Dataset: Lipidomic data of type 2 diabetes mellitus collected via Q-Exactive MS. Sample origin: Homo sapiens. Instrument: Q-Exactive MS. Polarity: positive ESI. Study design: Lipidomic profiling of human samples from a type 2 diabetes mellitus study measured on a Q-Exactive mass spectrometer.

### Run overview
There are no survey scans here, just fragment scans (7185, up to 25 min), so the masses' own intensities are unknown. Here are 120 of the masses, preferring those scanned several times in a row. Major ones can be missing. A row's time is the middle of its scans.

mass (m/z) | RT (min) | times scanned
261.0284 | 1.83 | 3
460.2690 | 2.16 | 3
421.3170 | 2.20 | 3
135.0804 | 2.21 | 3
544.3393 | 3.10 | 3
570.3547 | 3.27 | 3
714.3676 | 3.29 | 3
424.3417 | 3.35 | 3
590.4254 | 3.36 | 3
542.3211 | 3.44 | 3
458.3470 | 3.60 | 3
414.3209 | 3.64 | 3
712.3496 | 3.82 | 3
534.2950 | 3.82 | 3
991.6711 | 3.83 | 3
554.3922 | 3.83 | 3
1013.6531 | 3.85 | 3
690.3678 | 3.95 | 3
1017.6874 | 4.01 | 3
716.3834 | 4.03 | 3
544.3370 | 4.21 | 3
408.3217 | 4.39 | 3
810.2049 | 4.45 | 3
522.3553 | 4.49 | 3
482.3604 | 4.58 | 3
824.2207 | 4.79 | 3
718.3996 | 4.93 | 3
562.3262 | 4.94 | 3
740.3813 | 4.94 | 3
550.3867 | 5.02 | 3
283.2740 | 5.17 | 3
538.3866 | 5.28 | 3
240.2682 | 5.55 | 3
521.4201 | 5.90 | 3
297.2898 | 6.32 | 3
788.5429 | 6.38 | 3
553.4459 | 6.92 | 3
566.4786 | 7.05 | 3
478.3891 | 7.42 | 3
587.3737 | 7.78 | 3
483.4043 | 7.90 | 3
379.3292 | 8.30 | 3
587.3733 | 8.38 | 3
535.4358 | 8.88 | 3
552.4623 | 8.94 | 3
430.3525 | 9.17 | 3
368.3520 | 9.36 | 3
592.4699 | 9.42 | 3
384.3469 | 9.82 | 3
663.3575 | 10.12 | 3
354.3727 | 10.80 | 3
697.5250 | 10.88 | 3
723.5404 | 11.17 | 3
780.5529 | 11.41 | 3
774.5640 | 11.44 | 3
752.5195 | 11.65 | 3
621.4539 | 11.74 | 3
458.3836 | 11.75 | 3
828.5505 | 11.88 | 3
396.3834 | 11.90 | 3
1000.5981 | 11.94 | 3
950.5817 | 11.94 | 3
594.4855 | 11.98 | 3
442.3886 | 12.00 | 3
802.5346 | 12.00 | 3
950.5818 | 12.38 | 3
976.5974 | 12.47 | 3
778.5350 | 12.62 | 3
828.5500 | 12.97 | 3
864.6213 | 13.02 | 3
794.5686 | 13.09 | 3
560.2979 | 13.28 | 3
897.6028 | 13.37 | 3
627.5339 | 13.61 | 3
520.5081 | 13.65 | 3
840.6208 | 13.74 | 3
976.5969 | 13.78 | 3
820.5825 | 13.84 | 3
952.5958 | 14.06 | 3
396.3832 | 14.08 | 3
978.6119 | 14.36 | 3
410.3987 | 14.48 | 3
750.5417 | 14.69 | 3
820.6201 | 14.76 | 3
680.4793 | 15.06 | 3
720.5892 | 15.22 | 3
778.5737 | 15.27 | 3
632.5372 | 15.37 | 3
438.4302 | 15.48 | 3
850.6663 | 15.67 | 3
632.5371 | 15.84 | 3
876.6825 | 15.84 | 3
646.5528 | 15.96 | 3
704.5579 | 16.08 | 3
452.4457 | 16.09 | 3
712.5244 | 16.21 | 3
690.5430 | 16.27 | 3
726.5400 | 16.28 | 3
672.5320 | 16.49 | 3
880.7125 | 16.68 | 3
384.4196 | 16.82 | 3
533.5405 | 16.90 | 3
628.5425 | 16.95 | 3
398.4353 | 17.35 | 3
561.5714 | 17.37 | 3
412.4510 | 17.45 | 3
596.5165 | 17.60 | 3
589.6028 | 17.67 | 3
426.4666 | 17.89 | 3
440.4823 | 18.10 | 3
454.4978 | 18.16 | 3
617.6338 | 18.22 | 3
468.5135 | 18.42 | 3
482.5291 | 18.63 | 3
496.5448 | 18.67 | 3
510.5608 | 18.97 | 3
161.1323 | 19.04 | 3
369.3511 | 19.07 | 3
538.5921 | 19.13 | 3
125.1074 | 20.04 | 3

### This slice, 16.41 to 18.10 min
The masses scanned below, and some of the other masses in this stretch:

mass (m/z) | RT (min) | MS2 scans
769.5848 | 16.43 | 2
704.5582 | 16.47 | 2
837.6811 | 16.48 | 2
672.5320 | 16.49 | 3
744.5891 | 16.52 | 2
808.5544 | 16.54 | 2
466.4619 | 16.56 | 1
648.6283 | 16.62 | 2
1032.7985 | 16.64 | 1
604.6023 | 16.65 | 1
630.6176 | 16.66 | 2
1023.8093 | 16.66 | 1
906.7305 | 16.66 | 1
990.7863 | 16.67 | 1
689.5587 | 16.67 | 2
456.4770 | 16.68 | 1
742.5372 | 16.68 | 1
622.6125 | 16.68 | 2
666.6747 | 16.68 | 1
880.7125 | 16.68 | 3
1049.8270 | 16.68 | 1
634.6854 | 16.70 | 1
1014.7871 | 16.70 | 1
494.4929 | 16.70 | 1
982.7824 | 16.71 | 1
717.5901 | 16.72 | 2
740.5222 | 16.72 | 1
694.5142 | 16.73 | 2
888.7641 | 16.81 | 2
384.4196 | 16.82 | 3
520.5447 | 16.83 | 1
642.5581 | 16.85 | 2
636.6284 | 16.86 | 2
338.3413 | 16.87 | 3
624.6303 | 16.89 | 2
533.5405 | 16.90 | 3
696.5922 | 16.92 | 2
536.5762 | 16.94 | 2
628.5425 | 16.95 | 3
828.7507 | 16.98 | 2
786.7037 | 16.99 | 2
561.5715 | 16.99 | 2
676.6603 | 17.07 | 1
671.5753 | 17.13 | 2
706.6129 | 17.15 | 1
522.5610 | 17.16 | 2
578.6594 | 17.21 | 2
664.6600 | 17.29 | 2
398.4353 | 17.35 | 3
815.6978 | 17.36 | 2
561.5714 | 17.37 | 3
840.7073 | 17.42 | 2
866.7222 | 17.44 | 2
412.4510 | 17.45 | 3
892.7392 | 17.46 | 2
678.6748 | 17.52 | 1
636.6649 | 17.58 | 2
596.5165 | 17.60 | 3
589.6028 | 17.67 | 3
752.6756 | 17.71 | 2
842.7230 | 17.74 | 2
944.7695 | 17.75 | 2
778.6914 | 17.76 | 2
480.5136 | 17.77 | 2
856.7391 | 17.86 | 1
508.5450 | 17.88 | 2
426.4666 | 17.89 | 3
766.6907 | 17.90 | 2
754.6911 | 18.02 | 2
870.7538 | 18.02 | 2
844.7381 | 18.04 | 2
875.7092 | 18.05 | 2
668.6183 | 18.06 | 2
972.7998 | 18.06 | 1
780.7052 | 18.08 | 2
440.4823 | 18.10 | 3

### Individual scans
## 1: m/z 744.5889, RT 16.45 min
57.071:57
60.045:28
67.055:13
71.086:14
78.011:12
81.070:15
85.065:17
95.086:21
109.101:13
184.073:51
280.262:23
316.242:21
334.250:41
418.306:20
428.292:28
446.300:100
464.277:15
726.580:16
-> Level 3: PC O-34:2 | C42H82NO7P | [M+H]+.
Peak formulas, by exact mass:
- m/z 726.580 C42H81NO6P+ (H2O lost)
- m/z 464.277 C22H43NO7P+
- m/z 428.292 C23H43NO4P+
- m/z 334.250 C17H37NO3P+
- m/z 184.073 C5H15NO4P+
- m/z 109.101 C8H13+
- m/z 95.086 C7H11+
- m/z 85.065 C5H9O+
- m/z 81.070 C6H9+
- m/z 71.086 C5H11+
- m/z 67.055 C5H7+
- m/z 60.045 C2H6NO+
- m/z 57.071 C4H9+

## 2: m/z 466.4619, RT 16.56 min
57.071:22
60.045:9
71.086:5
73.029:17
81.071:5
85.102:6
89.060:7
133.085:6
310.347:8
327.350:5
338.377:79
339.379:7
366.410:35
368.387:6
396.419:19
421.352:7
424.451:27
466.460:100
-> Small ions: 89.060 C4H9O2+, 85.102 C6H13+, 73.029 C3H5O2+, 71.086 C5H11+. Formula: undetermined. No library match.

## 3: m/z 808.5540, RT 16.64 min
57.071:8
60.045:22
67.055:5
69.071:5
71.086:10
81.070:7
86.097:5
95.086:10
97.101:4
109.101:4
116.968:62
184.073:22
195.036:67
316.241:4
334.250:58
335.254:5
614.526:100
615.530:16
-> Small ions: 95.086 C7H11+, 86.097 C5H12N+, 81.070 C6H9+, 71.086 C5H11+. Formula: undetermined. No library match.

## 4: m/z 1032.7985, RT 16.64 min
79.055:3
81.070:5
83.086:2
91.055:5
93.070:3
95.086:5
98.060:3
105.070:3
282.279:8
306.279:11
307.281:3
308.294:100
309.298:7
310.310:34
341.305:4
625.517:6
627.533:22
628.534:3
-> Ion formula probably C61H111NO9P+.

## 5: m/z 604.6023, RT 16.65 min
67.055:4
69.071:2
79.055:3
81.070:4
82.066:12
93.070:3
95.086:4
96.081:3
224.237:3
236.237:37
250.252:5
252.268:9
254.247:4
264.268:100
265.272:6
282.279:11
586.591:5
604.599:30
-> Composition C40H78NO2+; not identified further.

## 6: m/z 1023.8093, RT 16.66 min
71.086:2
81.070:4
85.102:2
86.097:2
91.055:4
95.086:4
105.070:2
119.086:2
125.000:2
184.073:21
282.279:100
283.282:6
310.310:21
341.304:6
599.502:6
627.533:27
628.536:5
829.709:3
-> Ion formula probably C59H112N2O9P+. This ion alone may not settle the call.

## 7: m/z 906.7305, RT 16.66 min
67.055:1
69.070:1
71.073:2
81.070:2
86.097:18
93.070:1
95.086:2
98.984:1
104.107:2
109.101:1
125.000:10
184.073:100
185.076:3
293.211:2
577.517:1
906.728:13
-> Likely formula C54H100NO7P ([M+H]+, ion C54H101NO7P+).
Peak formulas, by exact mass:
- m/z 906.728 C54H101NO7P+ precursor
- m/z 184.073 C5H15NO4P+
- m/z 125.000 C2H6O4P+
- m/z 86.097 C5H12N+

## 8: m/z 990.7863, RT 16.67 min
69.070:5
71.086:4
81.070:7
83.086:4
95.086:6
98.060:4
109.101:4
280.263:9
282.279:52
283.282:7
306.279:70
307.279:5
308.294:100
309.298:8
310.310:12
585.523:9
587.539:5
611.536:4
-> Small ions: 95.086 C7H11+, 81.070 C6H9+. Formula: undetermined. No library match.

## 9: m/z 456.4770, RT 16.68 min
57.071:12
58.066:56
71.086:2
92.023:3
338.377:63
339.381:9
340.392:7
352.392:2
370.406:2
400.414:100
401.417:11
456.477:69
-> Likely formula C29H62NO2 ([M]+, ion C29H62NO2+).

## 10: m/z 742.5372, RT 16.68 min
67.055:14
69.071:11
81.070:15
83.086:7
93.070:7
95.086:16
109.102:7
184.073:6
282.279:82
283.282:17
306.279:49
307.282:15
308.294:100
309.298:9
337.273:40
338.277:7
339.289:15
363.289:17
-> Ion formula probably C41H77NO8P+.

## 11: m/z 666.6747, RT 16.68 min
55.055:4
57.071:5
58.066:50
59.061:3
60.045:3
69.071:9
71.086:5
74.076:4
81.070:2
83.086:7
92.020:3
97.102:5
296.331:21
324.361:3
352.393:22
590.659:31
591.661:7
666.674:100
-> Small ions: 97.102 C7H13+, 83.086 C6H11+, 71.086 C5H11+. Formula: undetermined. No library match.

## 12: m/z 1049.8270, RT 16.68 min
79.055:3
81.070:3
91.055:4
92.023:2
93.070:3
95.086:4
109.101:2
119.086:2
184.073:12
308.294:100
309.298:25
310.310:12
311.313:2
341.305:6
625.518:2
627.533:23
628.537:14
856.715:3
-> Ion formula probably C61H114N2O9P+. This ion alone may not settle the call.

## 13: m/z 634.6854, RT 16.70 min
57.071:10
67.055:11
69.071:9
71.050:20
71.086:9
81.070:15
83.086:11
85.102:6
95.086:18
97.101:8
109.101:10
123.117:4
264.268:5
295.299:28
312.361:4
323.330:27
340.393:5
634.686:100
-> Small ions: 123.117 C9H15+, 109.101 C8H13+, 97.101 C7H13+, 95.086 C7H11+, 85.102 C6H13+, 83.086 C6H11+, 81.070 C6H9+, 71.086 C5H11+, 71.050 C4H7O+, 69.071 C5H9+. Formula: undetermined. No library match.

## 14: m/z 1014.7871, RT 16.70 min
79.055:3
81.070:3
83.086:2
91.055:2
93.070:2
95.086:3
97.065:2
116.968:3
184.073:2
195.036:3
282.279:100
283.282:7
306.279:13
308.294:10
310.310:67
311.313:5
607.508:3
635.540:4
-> Ion formula probably C61H109NO8P+. This ion alone may not settle the call.

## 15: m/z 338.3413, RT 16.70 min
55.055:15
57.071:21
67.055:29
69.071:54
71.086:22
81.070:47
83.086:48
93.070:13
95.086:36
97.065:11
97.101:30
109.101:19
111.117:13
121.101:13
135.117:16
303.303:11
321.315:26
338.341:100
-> Tentatively the lipid FA 22:1 amide (C22H43NO, [M+H]+).
Peak formulas, by exact mass:
- m/z 338.341 C22H44NO+ precursor
- m/z 135.117 C10H15+
- m/z 121.101 C9H13+
- m/z 111.117 C8H15+
- m/z 109.101 C8H13+
- m/z 97.101 C7H13+
- m/z 97.065 C6H9O+
- m/z 95.086 C7H11+
- m/z 93.070 C7H9+
- m/z 83.086 C6H11+
- m/z 81.070 C6H9+
- m/z 71.086 C5H11+
- m/z 69.071 C5H9+
- m/z 67.055 C5H7+
- m/z 57.071 C4H9+
- m/z 55.055 C4H7+

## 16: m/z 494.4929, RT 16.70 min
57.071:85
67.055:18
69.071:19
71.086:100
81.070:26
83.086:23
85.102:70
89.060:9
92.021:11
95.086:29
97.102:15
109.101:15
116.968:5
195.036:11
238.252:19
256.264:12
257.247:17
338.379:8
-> Ion formula probably C32H64NO2+.
Peak formulas, by exact mass:
- m/z 338.379 C23H48N+ (C9H16O2 lost)
- m/z 257.247 C16H33O2+
- m/z 256.264 C16H34NO+
- m/z 109.101 C8H13+
- m/z 97.102 C7H13+
- m/z 95.086 C7H11+
- m/z 85.102 C6H13+
- m/z 83.086 C6H11+
- m/z 81.070 C6H9+
- m/z 71.086 C5H11+
- m/z 69.071 C5H9+
- m/z 67.055 C5H7+
- m/z 57.071 C4H9+

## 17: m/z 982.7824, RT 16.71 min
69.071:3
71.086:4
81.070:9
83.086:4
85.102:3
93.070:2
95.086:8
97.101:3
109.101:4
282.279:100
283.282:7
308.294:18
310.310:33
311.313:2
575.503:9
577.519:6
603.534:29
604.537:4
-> Ion formula probably C57H109NO9P+.

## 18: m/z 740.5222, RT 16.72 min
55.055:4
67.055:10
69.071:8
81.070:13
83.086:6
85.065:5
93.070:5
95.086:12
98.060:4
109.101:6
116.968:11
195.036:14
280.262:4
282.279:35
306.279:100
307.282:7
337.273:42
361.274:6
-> Composition C41H75NO8P+; not identified further.

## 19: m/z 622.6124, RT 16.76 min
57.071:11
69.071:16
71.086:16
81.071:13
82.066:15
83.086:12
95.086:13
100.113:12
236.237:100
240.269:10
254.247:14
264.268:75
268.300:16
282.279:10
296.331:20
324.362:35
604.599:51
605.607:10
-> Lipid: Cer 40:1;O2 (C40H79NO3, [M+H]+).
Peak formulas, by exact mass:
- m/z 268.300 C18H38N+
- m/z 240.269 C16H34N+
- m/z 100.113 C6H14N+
- m/z 95.086 C7H11+
- m/z 83.086 C6H11+
- m/z 82.066 C5H8N+
- m/z 81.071 C6H9+
- m/z 71.086 C5H11+
- m/z 69.071 C5H9+
- m/z 57.071 C4H9+

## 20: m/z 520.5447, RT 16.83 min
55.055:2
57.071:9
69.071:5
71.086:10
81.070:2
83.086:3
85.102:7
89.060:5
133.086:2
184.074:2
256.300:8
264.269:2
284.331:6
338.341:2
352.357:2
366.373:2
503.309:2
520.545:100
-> Ion formula probably C35H70NO+.
Peak formulas, by exact mass:
- m/z 520.545 C35H70NO+ precursor
- m/z 338.341 C22H44NO+ (C13H26 lost)
- m/z 264.269 C18H34N+
- m/z 256.300 C17H38N+
- m/z 85.102 C6H13+
- m/z 83.086 C6H11+
- m/z 81.070 C6H9+
- m/z 71.086 C5H11+
- m/z 69.071 C5H9+
- m/z 57.071 C4H9+
- m/z 55.055 C4H7+

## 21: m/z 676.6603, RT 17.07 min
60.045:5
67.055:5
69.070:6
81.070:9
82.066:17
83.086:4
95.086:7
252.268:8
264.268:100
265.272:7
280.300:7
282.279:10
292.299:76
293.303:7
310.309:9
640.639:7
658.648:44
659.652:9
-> Level 3: Cer 44:2;O2 | C44H85NO3 | [M+H]+.
Peak formulas, by exact mass:
- m/z 640.639 C44H82NO+ (2 H2O lost)
- m/z 282.279 C18H36NO+
- m/z 280.300 C19H38N+
- m/z 95.086 C7H11+
- m/z 83.086 C6H11+
- m/z 82.066 C5H8N+
- m/z 81.070 C6H9+
- m/z 69.070 C5H9+
- m/z 67.055 C5H7+
- m/z 60.045 C2H6NO+

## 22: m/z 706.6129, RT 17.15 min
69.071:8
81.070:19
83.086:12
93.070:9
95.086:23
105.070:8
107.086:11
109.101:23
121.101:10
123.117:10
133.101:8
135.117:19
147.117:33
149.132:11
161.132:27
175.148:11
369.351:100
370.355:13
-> Lipid CE 20:4;O (C47H76O3, [M+NH4]+); chains and positions are not fixed.
Peak formulas, by exact mass:
- m/z 369.351 C27H45+
- m/z 175.148 C13H19+
- m/z 161.132 C12H17+
- m/z 149.132 C11H17+
- m/z 147.117 C11H15+
- m/z 135.117 C10H15+
- m/z 133.101 C10H13+
- m/z 123.117 C9H15+
- m/z 121.101 C9H13+
- m/z 109.101 C8H13+
- m/z 107.086 C8H11+
- m/z 105.070 C8H9+
- m/z 95.086 C7H11+
- m/z 93.070 C7H9+
- m/z 83.086 C6H11+
- m/z 81.070 C6H9+
- m/z 69.071 C5H9+

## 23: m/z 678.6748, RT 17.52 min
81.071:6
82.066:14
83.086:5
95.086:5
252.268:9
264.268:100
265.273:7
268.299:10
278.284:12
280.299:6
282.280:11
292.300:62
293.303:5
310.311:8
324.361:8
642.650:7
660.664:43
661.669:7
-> [M+H]+ of Cer 44:1;O2, C44H87NO3 (rule-based lipid annotation). Sum composition; the individual chains are not resolved.
Peak formulas, by exact mass:
- m/z 310.311 C20H40NO+
- m/z 292.300 C20H38N+
- m/z 282.280 C18H36NO+
- m/z 252.268 C17H34N+
- m/z 95.086 C7H11+
- m/z 83.086 C6H11+
- m/z 82.066 C5H8N+
- m/z 81.071 C6H9+

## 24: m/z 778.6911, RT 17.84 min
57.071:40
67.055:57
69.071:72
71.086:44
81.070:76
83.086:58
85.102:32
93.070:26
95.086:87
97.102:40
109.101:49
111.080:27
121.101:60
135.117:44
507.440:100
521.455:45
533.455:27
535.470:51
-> Composition C48H92NO6+; not identified further. Class: Glycerolipids.
Peak formulas, by exact mass:
- m/z 507.440 C32H59O4+
- m/z 135.117 C10H15+
- m/z 121.101 C9H13+
- m/z 111.080 C7H11O+
- m/z 109.101 C8H13+
- m/z 97.102 C7H13+
- m/z 95.086 C7H11+
- m/z 93.070 C7H9+
- m/z 85.102 C6H13+
- m/z 83.086 C6H11+
- m/z 81.070 C6H9+
- m/z 71.086 C5H11+
- m/z 69.071 C5H9+
- m/z 67.055 C5H7+
- m/z 57.071 C4H9+

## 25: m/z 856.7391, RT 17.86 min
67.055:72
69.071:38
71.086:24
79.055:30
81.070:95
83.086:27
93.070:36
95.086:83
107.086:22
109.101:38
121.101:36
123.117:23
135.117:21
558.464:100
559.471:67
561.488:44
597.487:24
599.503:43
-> Composition C54H98NO6+; not identified further. Class: Glycerolipids.
Peak formulas, by exact mass:
- m/z 599.503 C39H67O4+
- m/z 561.488 C36H65O4+
- m/z 558.464 C36H62O4+•
- m/z 135.117 C10H15+
- m/z 123.117 C9H15+
- m/z 121.101 C9H13+
- m/z 109.101 C8H13+
- m/z 107.086 C8H11+
- m/z 95.086 C7H11+
- m/z 93.070 C7H9+
- m/z 83.086 C6H11+
- m/z 81.070 C6H9+
- m/z 79.055 C6H7+
- m/z 71.086 C5H11+
- m/z 69.071 C5H9+
- m/z 67.055 C5H7+

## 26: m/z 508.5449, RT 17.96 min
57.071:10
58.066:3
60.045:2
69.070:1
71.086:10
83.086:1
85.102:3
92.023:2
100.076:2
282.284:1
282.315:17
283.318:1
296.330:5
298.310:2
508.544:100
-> Composition C34H70NO+; not identified further.
Peak formulas, by exact mass:
- m/z 508.544 C34H70NO+ precursor
- m/z 298.310 C19H40NO+
- m/z 282.315 C19H40N+
- m/z 100.076 C5H10NO+
- m/z 85.102 C6H13+
- m/z 83.086 C6H11+
- m/z 71.086 C5H11+
- m/z 69.070 C5H9+
- m/z 60.045 C2H6NO+
- m/z 58.066 C3H8N+
- m/z 57.071 C4H9+

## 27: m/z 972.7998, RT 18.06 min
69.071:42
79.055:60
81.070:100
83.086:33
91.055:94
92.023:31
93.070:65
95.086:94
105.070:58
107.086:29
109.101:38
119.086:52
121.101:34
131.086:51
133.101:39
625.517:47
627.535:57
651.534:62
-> Composition C63H106NO6+; not identified further. Class: Glycerolipids.
Peak formulas, by exact mass:
- m/z 627.535 C41H71O4+
- m/z 133.101 C10H13+
- m/z 131.086 C10H11+
- m/z 121.101 C9H13+
- m/z 119.086 C9H11+
- m/z 109.101 C8H13+
- m/z 107.086 C8H11+
- m/z 105.070 C8H9+
- m/z 95.086 C7H11+
- m/z 93.070 C7H9+
- m/z 91.055 C7H7+
- m/z 83.086 C6H11+
- m/z 81.070 C6H9+
- m/z 79.055 C6H7+
- m/z 69.071 C5H9+

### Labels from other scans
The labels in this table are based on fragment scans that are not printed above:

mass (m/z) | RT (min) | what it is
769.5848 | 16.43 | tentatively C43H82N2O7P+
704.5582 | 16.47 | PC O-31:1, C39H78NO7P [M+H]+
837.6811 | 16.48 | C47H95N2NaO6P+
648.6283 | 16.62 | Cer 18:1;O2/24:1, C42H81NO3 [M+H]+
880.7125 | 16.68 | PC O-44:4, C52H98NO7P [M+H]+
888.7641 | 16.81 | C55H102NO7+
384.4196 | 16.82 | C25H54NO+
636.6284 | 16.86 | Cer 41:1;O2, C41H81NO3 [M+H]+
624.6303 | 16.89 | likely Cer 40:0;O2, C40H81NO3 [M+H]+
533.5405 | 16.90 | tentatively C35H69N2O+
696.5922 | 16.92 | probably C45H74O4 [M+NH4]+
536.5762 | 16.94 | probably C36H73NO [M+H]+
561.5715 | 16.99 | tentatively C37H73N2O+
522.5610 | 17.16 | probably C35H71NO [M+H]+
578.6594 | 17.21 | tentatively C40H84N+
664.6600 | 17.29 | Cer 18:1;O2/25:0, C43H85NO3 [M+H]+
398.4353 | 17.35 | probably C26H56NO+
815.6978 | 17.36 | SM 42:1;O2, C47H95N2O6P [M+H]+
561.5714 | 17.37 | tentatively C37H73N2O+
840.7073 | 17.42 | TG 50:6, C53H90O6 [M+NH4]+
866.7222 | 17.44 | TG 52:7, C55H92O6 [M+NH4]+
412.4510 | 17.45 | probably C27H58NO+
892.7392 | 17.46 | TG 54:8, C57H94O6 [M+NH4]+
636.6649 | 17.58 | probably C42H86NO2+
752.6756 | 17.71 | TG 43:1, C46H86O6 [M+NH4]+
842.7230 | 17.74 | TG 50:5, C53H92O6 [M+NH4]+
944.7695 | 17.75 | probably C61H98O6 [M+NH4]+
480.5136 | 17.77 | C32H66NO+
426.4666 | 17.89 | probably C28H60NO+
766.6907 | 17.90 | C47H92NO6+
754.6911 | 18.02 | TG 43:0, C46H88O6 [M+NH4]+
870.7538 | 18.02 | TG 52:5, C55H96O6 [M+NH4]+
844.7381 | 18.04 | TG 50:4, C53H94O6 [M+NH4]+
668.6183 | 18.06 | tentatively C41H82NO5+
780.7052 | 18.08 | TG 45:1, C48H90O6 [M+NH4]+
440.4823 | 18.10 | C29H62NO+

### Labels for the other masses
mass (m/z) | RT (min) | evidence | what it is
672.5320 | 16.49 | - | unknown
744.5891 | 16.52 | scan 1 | PC O-34:2, C42H82NO7P [M+H]+
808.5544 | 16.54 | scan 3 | unknown
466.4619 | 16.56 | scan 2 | unknown
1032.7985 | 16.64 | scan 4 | tentatively C61H111NO9P+
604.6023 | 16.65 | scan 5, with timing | probably [M+H-H2O]+ of the molecule that gives 622.6125 (Cer 40:1;O2)
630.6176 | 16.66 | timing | probably [M+H-H2O]+ of the molecule that gives 648.6283 (Cer 18:1;O2/24:1)
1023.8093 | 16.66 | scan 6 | tentatively C59H112N2O9P+
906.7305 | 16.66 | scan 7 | probably C54H100NO7P [M+H]+
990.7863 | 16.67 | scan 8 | unknown
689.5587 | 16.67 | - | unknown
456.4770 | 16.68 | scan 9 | probably C29H62NO2 [M]+
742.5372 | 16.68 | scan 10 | tentatively C41H77NO8P+
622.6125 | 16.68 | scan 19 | Cer 40:1;O2, C40H79NO3 [M+H]+
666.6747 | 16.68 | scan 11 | unknown
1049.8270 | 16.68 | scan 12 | tentatively C61H114N2O9P+
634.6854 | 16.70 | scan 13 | unknown
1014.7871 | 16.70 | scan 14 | tentatively C61H109NO8P+
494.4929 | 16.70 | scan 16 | tentatively C32H64NO2+
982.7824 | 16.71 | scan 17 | tentatively C57H109NO9P+
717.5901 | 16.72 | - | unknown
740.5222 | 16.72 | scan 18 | probably C41H75NO8P+
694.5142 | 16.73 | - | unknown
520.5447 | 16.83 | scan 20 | tentatively C35H70NO+
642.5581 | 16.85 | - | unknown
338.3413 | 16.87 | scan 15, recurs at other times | tentatively FA 22:1 amide, C22H43NO [M+H]+, usually a lab contaminant (perhaps background, or a peak's tail)
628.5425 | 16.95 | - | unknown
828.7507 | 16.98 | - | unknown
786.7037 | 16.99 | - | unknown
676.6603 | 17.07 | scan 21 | Cer 44:2;O2, C44H85NO3 [M+H]+
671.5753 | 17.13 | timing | probably [M+H-H2O]+ of the molecule that gives 706.6129 (CE 20:4;O)
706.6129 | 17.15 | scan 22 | CE 20:4;O, C47H76O3 [M+NH4]+
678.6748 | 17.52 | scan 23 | Cer 44:1;O2, C44H87NO3 [M+H]+
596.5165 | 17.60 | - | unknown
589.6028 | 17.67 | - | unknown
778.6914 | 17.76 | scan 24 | C48H92NO6+
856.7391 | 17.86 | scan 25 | C54H98NO6+
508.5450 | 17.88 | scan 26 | C34H70NO+
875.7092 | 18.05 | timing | probably [M+Na]+ of the molecule that gives 870.7538 (TG 52:5)
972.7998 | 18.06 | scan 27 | C63H106NO6+

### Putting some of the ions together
- At 16.62 min, 2 masses probably come from one molecule, Cer 18:1;O2/24:1 (C42H81NO3): 648.6283 [M+H]+ and 630.6176 [M+H-H2O]+.
- At 16.68 min, 2 masses probably come from one molecule, Cer 40:1;O2 (C40H79NO3): 622.6125 [M+H]+ and 604.6023 [M+H-H2O]+.
- At 17.15 min, 2 masses probably come from one molecule, CE 20:4;O (C47H76O3): 706.6129 [M+NH4]+ and 671.5753 [M+H-H2O]+.
- At 18.02 min, 2 masses probably come from one molecule, TG 52:5 (C55H96O6): 870.7538 [M+NH4]+ and 875.7092 [M+Na]+.